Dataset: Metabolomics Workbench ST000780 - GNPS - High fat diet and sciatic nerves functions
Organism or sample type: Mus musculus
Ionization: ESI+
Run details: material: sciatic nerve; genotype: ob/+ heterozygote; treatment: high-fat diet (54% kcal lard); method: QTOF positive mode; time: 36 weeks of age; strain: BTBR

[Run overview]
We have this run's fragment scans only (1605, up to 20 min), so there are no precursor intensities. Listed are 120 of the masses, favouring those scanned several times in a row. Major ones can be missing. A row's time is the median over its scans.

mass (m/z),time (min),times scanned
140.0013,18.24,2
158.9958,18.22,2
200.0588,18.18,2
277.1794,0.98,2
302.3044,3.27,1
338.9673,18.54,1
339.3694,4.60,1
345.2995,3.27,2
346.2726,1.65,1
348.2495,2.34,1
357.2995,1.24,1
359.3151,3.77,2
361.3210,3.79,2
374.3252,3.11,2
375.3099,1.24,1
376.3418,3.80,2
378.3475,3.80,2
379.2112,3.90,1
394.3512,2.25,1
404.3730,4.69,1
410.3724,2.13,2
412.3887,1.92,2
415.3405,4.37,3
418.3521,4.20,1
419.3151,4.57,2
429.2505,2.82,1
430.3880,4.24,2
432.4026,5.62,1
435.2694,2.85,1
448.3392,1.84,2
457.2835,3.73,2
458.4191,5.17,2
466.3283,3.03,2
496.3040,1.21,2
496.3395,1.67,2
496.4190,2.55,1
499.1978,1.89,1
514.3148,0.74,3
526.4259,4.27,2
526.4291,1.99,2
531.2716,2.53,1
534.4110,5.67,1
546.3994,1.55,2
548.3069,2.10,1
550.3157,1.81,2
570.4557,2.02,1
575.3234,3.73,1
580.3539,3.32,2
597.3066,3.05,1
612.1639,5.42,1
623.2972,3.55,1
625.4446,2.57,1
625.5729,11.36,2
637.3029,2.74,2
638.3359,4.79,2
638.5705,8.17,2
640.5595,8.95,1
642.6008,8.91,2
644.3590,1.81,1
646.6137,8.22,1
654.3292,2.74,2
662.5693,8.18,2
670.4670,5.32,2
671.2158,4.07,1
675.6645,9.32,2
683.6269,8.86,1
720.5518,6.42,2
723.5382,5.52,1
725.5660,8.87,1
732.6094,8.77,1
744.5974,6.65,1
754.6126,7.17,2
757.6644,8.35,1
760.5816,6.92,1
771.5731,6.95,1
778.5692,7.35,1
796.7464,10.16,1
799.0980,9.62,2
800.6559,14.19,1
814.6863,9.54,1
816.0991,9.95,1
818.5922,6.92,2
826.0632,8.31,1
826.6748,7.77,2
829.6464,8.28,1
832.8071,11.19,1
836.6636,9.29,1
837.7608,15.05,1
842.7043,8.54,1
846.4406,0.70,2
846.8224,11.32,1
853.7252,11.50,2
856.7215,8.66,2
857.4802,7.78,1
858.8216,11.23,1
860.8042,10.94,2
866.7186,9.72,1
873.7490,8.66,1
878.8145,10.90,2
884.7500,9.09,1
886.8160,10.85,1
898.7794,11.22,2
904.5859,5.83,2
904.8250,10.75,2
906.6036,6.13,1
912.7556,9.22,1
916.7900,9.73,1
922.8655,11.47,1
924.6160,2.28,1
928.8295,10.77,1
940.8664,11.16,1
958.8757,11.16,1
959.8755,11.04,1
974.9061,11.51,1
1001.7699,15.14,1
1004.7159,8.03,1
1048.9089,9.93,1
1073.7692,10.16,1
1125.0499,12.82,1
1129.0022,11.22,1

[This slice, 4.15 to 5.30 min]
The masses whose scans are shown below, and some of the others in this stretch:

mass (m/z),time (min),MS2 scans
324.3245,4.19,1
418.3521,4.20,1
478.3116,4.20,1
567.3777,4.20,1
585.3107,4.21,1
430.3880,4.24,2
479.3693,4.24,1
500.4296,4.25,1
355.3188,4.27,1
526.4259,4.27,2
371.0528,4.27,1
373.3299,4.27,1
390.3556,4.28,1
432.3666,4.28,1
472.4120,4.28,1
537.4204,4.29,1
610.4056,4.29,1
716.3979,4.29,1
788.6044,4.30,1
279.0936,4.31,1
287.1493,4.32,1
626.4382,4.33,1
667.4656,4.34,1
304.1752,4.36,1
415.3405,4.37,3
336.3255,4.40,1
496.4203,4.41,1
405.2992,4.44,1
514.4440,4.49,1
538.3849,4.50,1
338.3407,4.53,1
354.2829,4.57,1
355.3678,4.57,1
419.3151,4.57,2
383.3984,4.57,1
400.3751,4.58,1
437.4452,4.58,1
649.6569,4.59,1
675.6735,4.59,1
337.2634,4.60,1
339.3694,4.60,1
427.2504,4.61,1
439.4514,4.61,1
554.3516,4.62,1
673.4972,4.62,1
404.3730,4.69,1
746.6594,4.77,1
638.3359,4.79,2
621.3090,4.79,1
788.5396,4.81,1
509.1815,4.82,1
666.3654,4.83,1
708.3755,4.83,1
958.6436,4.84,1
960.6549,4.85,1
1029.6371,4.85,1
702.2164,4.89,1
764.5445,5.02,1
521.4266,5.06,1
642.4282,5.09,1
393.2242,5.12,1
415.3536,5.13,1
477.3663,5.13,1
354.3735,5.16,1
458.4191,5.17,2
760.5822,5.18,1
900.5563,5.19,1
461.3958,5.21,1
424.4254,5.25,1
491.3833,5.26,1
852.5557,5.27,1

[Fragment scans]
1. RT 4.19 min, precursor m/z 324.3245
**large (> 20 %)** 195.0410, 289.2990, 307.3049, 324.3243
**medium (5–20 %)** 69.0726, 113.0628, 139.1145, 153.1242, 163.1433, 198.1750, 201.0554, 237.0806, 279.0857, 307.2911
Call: Tentative composition C21H42NO+. A better scan would help confirm this. Some main peaks are unassigned, so the spectrum may be mixed.

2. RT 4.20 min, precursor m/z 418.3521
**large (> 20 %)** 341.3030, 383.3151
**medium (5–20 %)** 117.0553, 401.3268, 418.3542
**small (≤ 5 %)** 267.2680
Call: Likely formula C23H44O5 ([M+NH4]+, ion C23H48NO5+). Estimated probability 0.99. Class: Glycerolipids.
Peak formulas, by exact mass: 418.3542 C23H48NO5+ precursor; 401.3268 C23H45O5+ (loss of NH3); 383.3151 C23H43O4+ (loss of H2O + NH3); 341.3030 C21H41O3+ (loss of C2H7NO2); 117.0553 C5H9O3+

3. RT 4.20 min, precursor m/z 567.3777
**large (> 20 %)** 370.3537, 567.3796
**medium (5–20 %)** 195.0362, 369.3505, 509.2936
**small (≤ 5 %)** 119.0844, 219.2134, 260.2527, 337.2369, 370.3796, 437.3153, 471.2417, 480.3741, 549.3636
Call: Likely formula C29H56N2O5S ([M+Na]+, ion C29H56N2NaO5S+). Estimated probability 0.87. Class: Fatty Acyls. This ion alone may not settle the call.
Peak formulas, by exact mass: 567.3796 C29H56N2NaO5S+ precursor; 480.3741 C25H54NO5S+ (loss of C4H2NNa); 195.0362 C9H9NO2S+•

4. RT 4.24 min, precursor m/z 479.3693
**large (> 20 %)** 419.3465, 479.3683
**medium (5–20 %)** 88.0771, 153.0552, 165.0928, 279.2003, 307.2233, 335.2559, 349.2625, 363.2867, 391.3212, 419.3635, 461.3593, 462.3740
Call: Losses from the precursor: H2O to 461.3593. Small ions: 153.0552 C8H9O3+. No formula scored well. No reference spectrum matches.

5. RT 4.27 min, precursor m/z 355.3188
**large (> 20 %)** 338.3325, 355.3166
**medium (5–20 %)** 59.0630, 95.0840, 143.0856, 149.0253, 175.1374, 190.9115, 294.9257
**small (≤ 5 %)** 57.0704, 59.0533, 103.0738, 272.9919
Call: Small ions: 143.0856 C11H11+, 57.0704 C4H9+. No formula scored well. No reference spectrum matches.

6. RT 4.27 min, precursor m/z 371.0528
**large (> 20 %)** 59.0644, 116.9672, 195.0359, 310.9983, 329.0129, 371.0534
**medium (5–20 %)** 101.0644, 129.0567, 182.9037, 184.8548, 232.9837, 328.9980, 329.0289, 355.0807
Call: Likely metal adduct ion. A better scan would help confirm this. Estimated probability 0.74.

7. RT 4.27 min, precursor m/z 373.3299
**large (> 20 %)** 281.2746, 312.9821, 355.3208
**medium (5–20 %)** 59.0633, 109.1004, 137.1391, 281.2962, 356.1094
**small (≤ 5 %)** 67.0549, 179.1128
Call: A weak lead: MG 19:0, C22H44O4, [M+H]+. Estimated probability 0.55.
Peak formulas, by exact mass: 355.3208 C22H43O3+ (loss of H2O); 109.1004 C8H13+; 67.0549 C5H7+

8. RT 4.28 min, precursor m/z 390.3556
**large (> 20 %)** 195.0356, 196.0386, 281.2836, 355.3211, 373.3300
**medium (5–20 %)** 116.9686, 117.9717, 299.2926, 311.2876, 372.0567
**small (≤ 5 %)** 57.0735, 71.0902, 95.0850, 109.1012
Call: Comes out with scan 7, and the two masses fit one molecule, C22H44O4, as [M+H]+ there and [M+NH4]+ here. The ion is then C22H48NO4+.
Peak formulas, by exact mass: 373.3300 C22H45O4+ (loss of NH3); 355.3211 C22H43O3+ (loss of H2O + NH3); 299.2926 C19H39O2+ (loss of C3H9NO2); 281.2836 C19H37O+

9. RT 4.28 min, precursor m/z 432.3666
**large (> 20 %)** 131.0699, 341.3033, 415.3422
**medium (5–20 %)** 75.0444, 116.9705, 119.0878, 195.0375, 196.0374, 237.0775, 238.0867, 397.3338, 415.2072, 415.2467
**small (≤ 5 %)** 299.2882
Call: Tentative composition C24H50NO5+.
Peak formulas, by exact mass: 415.3422 C24H47O5+ (loss of NH3); 397.3338 C24H45O4+ (loss of H2O + NH3); 341.3033 C21H41O3+ (loss of C3H9NO2); 131.0699 C6H11O3+; 75.0444 C3H7O2+

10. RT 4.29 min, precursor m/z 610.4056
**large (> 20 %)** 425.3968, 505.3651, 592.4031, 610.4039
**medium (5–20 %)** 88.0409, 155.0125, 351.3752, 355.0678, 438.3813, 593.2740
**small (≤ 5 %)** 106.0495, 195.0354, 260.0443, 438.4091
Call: Composition C30H61NO9P+; not identified further. Estimated probability 0.97. Class: Glycerophospholipids.
Peak formulas, by exact mass: 610.4039 C30H61NO9P+ precursor; 505.3651 C27H54O6P+; 425.3968 C27H53O3+

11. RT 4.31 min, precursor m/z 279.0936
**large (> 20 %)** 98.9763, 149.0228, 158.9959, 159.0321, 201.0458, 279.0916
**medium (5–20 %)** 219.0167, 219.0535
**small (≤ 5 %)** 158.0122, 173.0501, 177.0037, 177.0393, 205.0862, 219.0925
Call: Composition C18H16OP+; not identified further. Some main peaks are unassigned, so the spectrum may be mixed.

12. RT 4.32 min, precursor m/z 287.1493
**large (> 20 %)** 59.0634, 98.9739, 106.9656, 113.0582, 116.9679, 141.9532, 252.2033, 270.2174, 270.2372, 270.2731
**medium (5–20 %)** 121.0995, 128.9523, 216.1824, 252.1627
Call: Tentative composition C14H23O6+. Some main peaks are unassigned, so the spectrum may be mixed.

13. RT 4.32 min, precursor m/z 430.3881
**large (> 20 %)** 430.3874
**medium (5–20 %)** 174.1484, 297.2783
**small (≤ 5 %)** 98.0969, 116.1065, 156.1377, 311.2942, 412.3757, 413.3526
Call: Likely formula C25H51NO4 ([M+H]+, ion C25H52NO4+). Estimated probability 0.98. Class: Fatty Acyls.
Possible structures for C25H51NO4 [M+H]+ (probability): CCCCCCCCCCCCCCCC(=O)OC(C)CN(CC(C)O)CC(C)O (in silico), p=0.17; something else, p=0.83
Peak formulas, by exact mass: 430.3874 C25H52NO4+ precursor; 311.2942 C20H39O2+; 297.2783 C19H37O2+; 174.1484 C9H20NO2+; 156.1377 C9H18NO+; 98.0969 C6H12N+

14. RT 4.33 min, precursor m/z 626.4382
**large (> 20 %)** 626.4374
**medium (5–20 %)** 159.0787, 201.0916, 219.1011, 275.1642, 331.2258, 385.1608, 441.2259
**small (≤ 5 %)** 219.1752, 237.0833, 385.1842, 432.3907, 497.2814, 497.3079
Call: Tentatively CC(C)(C)c1cc(CCC(=O)OCC=CCOC(=O)CCc2cc(C(C)(C)C)c(O)c(C(C)(C)C)c2)cc(C(C)(C)C)c1O (C38H56O6, [M+NH4]+). Estimated probability 0.55.
Possible structures for C38H56O6 [M+NH4]+ (probability): CC(C)(C)c1cc(CCC(=O)OCC=CCOC(=O)CCc2cc(C(C)(C)C)c(O)c(C(C)(C)C)c2)cc(C(C)(C)C)c1O, p=0.55; something else, p=0.45
Peak formulas, by exact mass: 626.4374 C38H60NO6+ precursor; 441.2259 C26H33O6+; 331.2258 C21H31O3+; 275.1642 C17H23O3+; 219.1752 C15H23O+; 219.1011 C13H15O3+; 201.0916 C13H13O2+

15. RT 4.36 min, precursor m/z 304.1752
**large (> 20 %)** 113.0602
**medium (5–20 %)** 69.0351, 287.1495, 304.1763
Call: [M+NH4]+ of C14H22O6; a weak lead is C=C(C)C(=O)OCCOCCOCCOC(=O)C(=C)C or something close to it. Estimated probability 0.52. Class: Carboxylic acids and derivatives.
Possible structures for C14H22O6 [M+NH4]+ (probability): C=C(C)C(=O)OCCOCCOCCOC(=O)C(=C)C, p=0.47; something else, p=0.53
Peak formulas, by exact mass: 304.1763 C14H26NO6+ precursor; 287.1495 C14H23O6+ (loss of NH3); 113.0602 C6H9O2+

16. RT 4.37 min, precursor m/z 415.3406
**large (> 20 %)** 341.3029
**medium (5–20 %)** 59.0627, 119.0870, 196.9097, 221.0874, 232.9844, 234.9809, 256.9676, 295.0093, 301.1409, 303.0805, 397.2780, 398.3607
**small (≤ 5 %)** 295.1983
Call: Tentative composition C24H47O5+. Estimated probability 0.54. Class: Glycerolipids.
Possible structures for C24H48O6 [M+H-H2O]+ (probability): 3-(2,3-Dihydroxypropoxy)-2-hydroxypropyl stearate, CCCCCCCCCCCCCCCCCC(=O)OCC(O)COCC(O)CO, p=0.22; something else, p=0.78
Peak formulas, by exact mass: 341.3029 C21H41O3+ (loss of C3H6O2)

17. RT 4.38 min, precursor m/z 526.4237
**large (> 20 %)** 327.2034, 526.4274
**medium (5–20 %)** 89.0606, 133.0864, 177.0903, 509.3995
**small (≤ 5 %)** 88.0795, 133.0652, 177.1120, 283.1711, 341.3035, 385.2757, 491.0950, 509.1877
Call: Losses from the precursor: NH3 to 509.3995. Small ions: 133.0864 C6H13O3+, 89.0606 C4H9O2+. Commonly read as 133.0864 (polyethylene glycol unit), though other structures fit. No formula scored well. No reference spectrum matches.

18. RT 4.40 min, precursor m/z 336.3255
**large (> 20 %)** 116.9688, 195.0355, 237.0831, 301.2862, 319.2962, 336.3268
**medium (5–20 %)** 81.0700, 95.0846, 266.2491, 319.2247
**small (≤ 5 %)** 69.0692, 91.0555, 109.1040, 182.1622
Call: Small ions: 81.0700 C6H9+, 69.0692 C5H9+. No formula scored well. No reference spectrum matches.

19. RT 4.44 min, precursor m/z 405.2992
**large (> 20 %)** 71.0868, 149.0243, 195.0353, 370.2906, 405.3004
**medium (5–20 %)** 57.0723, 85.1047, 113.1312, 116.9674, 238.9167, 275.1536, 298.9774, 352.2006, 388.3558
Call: Composition C25H41O4+; not identified further.

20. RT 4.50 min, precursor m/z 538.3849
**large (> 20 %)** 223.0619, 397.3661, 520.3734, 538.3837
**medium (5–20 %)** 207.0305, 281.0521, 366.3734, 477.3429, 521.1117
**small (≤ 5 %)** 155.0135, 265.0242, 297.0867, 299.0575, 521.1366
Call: lysophosphatidylethanolamine; LPE 22:0; C27H56NO7P; [M+H]+. The spectrum gives chain length, not branching or attachment site.
Peak formulas, by exact mass: 538.3837 C27H57NO7P+ precursor; 520.3734 C27H55NO6P+ (loss of H2O); 397.3661 C25H49O3+; 366.3734 C24H48NO+

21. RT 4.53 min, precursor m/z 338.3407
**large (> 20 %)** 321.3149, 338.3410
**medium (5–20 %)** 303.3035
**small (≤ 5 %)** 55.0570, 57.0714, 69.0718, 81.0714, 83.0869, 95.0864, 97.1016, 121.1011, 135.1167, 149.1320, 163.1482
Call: Composition C22H44NO+; not identified further. Estimated probability 1.00. Class: Fatty Acyls.
Peak formulas, by exact mass: 338.3410 C22H44NO+ precursor; 321.3149 C22H41O+ (loss of NH3); 303.3035 C22H39+ (loss of H2O + NH3); 163.1482 C12H19+; 149.1320 C11H17+; 135.1167 C10H15+; 121.1011 C9H13+; 97.1016 C7H13+; 95.0864 C7H11+

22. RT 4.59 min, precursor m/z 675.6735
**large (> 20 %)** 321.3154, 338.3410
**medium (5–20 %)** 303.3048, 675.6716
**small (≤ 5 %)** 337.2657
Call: Composition C44H87N2O2+; not identified further. Estimated probability 0.98. Class: Fatty Acyls.
Peak formulas, by exact mass: 675.6716 C44H87N2O2+ precursor; 338.3410 C22H44NO+; 321.3154 C22H41O+; 303.3048 C22H39+

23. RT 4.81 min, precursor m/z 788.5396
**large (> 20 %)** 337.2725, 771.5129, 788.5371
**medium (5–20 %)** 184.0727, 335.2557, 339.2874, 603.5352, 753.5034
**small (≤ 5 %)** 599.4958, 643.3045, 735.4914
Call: Likely formula C42H75O10P ([M+NH4]+, ion C42H79NO10P+). Estimated probability 0.97. Class: Glycerophospholipids.
Peak formulas, by exact mass: 788.5371 C42H79NO10P+ precursor; 771.5129 C42H76O10P+ (loss of NH3); 753.5034 C42H74O9P+ (loss of H2O + NH3); 603.5352 C39H71O4+; 339.2874 C21H39O3+; 337.2725 C21H37O3+; 184.0727 C5H15NO4P+

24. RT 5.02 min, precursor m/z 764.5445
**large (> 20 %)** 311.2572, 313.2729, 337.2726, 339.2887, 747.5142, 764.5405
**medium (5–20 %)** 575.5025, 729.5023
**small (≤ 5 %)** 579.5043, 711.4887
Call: Likely formula C40H75O10P ([M+NH4]+, ion C40H79NO10P+). Estimated probability 0.74. Class: Glycerophospholipids.
Peak formulas, by exact mass: 764.5405 C40H79NO10P+ precursor; 747.5142 C40H76O10P+ (loss of NH3); 729.5023 C40H74O9P+ (loss of H2O + NH3); 575.5025 C37H67O4+; 339.2887 C21H39O3+; 337.2726 C21H37O3+; 313.2729 C19H37O3+; 311.2572 C19H35O3+

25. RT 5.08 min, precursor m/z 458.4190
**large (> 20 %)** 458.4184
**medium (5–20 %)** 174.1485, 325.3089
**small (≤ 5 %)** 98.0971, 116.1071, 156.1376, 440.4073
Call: Likely formula C27H55NO4 ([M+H]+, ion C27H56NO4+). Estimated probability 0.94. Class: Fatty Acyls.
Possible structures for C27H55NO4 [M+H]+ (probability): CCCCCCCCCCCCCCCCCC(=O)OC(C)CN(CC(C)O)CC(C)O (in silico), p=0.10; something else, p=0.90
Peak formulas, by exact mass: 458.4184 C27H56NO4+ precursor; 440.4073 C27H54NO3+ (loss of H2O); 325.3089 C21H41O2+; 174.1485 C9H20NO2+; 156.1376 C9H18NO+; 98.0971 C6H12N+

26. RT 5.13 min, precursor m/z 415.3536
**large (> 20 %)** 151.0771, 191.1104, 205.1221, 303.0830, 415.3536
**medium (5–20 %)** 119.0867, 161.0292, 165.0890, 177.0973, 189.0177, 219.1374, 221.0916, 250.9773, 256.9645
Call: Tentative composition C26H48NaO2+. This ion alone may not settle the call.

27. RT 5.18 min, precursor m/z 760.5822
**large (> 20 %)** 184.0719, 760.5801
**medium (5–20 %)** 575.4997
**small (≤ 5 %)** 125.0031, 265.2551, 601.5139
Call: Lipid: PC 34:1 (C42H82NO8P, [M+H]+).
Peak formulas, by exact mass: 760.5801 C42H83NO8P+ precursor

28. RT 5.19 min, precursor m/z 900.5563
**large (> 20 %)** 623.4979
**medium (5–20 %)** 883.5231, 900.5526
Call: Likely formula C47H79O13P ([M+NH4]+, ion C47H83NO13P+). Estimated probability 1.00. Class: Glycerophospholipids.

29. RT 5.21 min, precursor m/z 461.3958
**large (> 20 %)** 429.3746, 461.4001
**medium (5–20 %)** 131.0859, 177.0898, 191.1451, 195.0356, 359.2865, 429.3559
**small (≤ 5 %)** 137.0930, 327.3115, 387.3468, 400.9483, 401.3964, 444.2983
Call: Tentative composition C30H53O3+.

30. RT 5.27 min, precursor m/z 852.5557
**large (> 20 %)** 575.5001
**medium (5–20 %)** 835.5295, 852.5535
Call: Likely formula C43H79O13P ([M+NH4]+, ion C43H83NO13P+). Estimated probability 0.97. Class: Glycerophospholipids.
Peak formulas, by exact mass: 852.5535 C43H83NO13P+ precursor; 835.5295 C43H80O13P+ (loss of NH3); 575.5001 C37H67O4+

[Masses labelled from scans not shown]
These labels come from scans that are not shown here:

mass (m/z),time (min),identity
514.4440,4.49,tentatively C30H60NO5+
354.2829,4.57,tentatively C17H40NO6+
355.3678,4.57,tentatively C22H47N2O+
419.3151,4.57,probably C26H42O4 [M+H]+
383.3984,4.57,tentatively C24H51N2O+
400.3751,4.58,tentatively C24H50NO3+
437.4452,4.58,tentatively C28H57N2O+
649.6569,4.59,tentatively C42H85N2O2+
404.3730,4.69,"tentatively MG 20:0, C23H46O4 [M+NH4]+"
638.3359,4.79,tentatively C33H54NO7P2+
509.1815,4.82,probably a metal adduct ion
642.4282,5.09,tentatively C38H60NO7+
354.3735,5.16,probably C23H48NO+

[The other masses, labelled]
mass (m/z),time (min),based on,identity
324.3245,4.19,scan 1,tentatively C21H42NO+ (the spectrum may be mixed)
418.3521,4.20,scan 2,probably C23H44O5 [M+NH4]+
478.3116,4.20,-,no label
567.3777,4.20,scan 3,probably C29H56N2O5S [M+Na]+
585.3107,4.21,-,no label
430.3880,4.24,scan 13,probably C25H51NO4 [M+H]+
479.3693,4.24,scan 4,no label
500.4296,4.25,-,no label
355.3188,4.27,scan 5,no label
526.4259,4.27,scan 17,no label
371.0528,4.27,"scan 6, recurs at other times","probably a metal adduct ion (perhaps background, or a peak's tail)"
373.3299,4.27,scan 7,"tentatively MG 19:0, C22H44O4 [M+H]+"
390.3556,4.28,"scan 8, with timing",probably [M+NH4]+ of the molecule that gives 373.3299 (tentatively MG 19:0)
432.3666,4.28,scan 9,tentatively C24H50NO5+
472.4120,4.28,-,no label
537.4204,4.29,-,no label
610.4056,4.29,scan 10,C30H61NO9P+
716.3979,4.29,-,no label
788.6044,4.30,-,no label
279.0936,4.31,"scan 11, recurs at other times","probably C18H16OP+ (the spectrum may be mixed) (perhaps background, or a peak's tail)"
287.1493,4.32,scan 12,tentatively C14H23O6+ (the spectrum may be mixed)
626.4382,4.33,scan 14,"tentatively CC(C)(C)c1cc(CCC(=O)OCC=CCOC(=O)CCc2cc(C(C)(C)C)c(O)c(C(C)(C)C)c2)cc(C(C)(C)C)c1O, C38H56O6 [M+NH4]+, usually a lab contaminant"
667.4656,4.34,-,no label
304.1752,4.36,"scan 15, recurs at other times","tentatively C=C(C)C(=O)OCCOCCOCCOC(=O)C(=C)C or an isomer, C14H22O6 [M+NH4]+, usually a lab contaminant (perhaps background, or a peak's tail)"
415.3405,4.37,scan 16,tentatively C24H47O5+
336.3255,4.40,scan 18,no label
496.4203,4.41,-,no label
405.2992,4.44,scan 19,probably C25H41O4+
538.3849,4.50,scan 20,"LPE 22:0, C27H56NO7P [M+H]+"
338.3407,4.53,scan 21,C22H44NO+
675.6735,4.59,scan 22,C44H87N2O2+
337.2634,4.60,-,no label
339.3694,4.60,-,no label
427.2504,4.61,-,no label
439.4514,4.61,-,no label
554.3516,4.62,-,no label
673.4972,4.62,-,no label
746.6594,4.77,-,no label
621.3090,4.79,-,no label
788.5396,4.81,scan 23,probably C42H75O10P [M+NH4]+
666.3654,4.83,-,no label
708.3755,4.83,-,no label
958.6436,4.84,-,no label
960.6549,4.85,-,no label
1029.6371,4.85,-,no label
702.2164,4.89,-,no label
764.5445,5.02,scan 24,probably C40H75O10P [M+NH4]+
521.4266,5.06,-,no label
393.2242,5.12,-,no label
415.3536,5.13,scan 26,tentatively C26H48NaO2+
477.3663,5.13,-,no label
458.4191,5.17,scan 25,probably C27H55NO4 [M+H]+
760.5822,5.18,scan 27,"PC 34:1, C42H82NO8P [M+H]+"
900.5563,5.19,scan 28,probably C47H79O13P [M+NH4]+
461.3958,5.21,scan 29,tentatively C30H53O3+
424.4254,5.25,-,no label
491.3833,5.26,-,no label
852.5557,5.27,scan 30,probably C43H79O13P [M+NH4]+

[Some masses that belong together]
- At 4.27 min, 2 masses probably come from one molecule, tentatively MG 19:0 (C22H44O4): 373.3299 [M+H]+ and 390.3556 [M+NH4]+.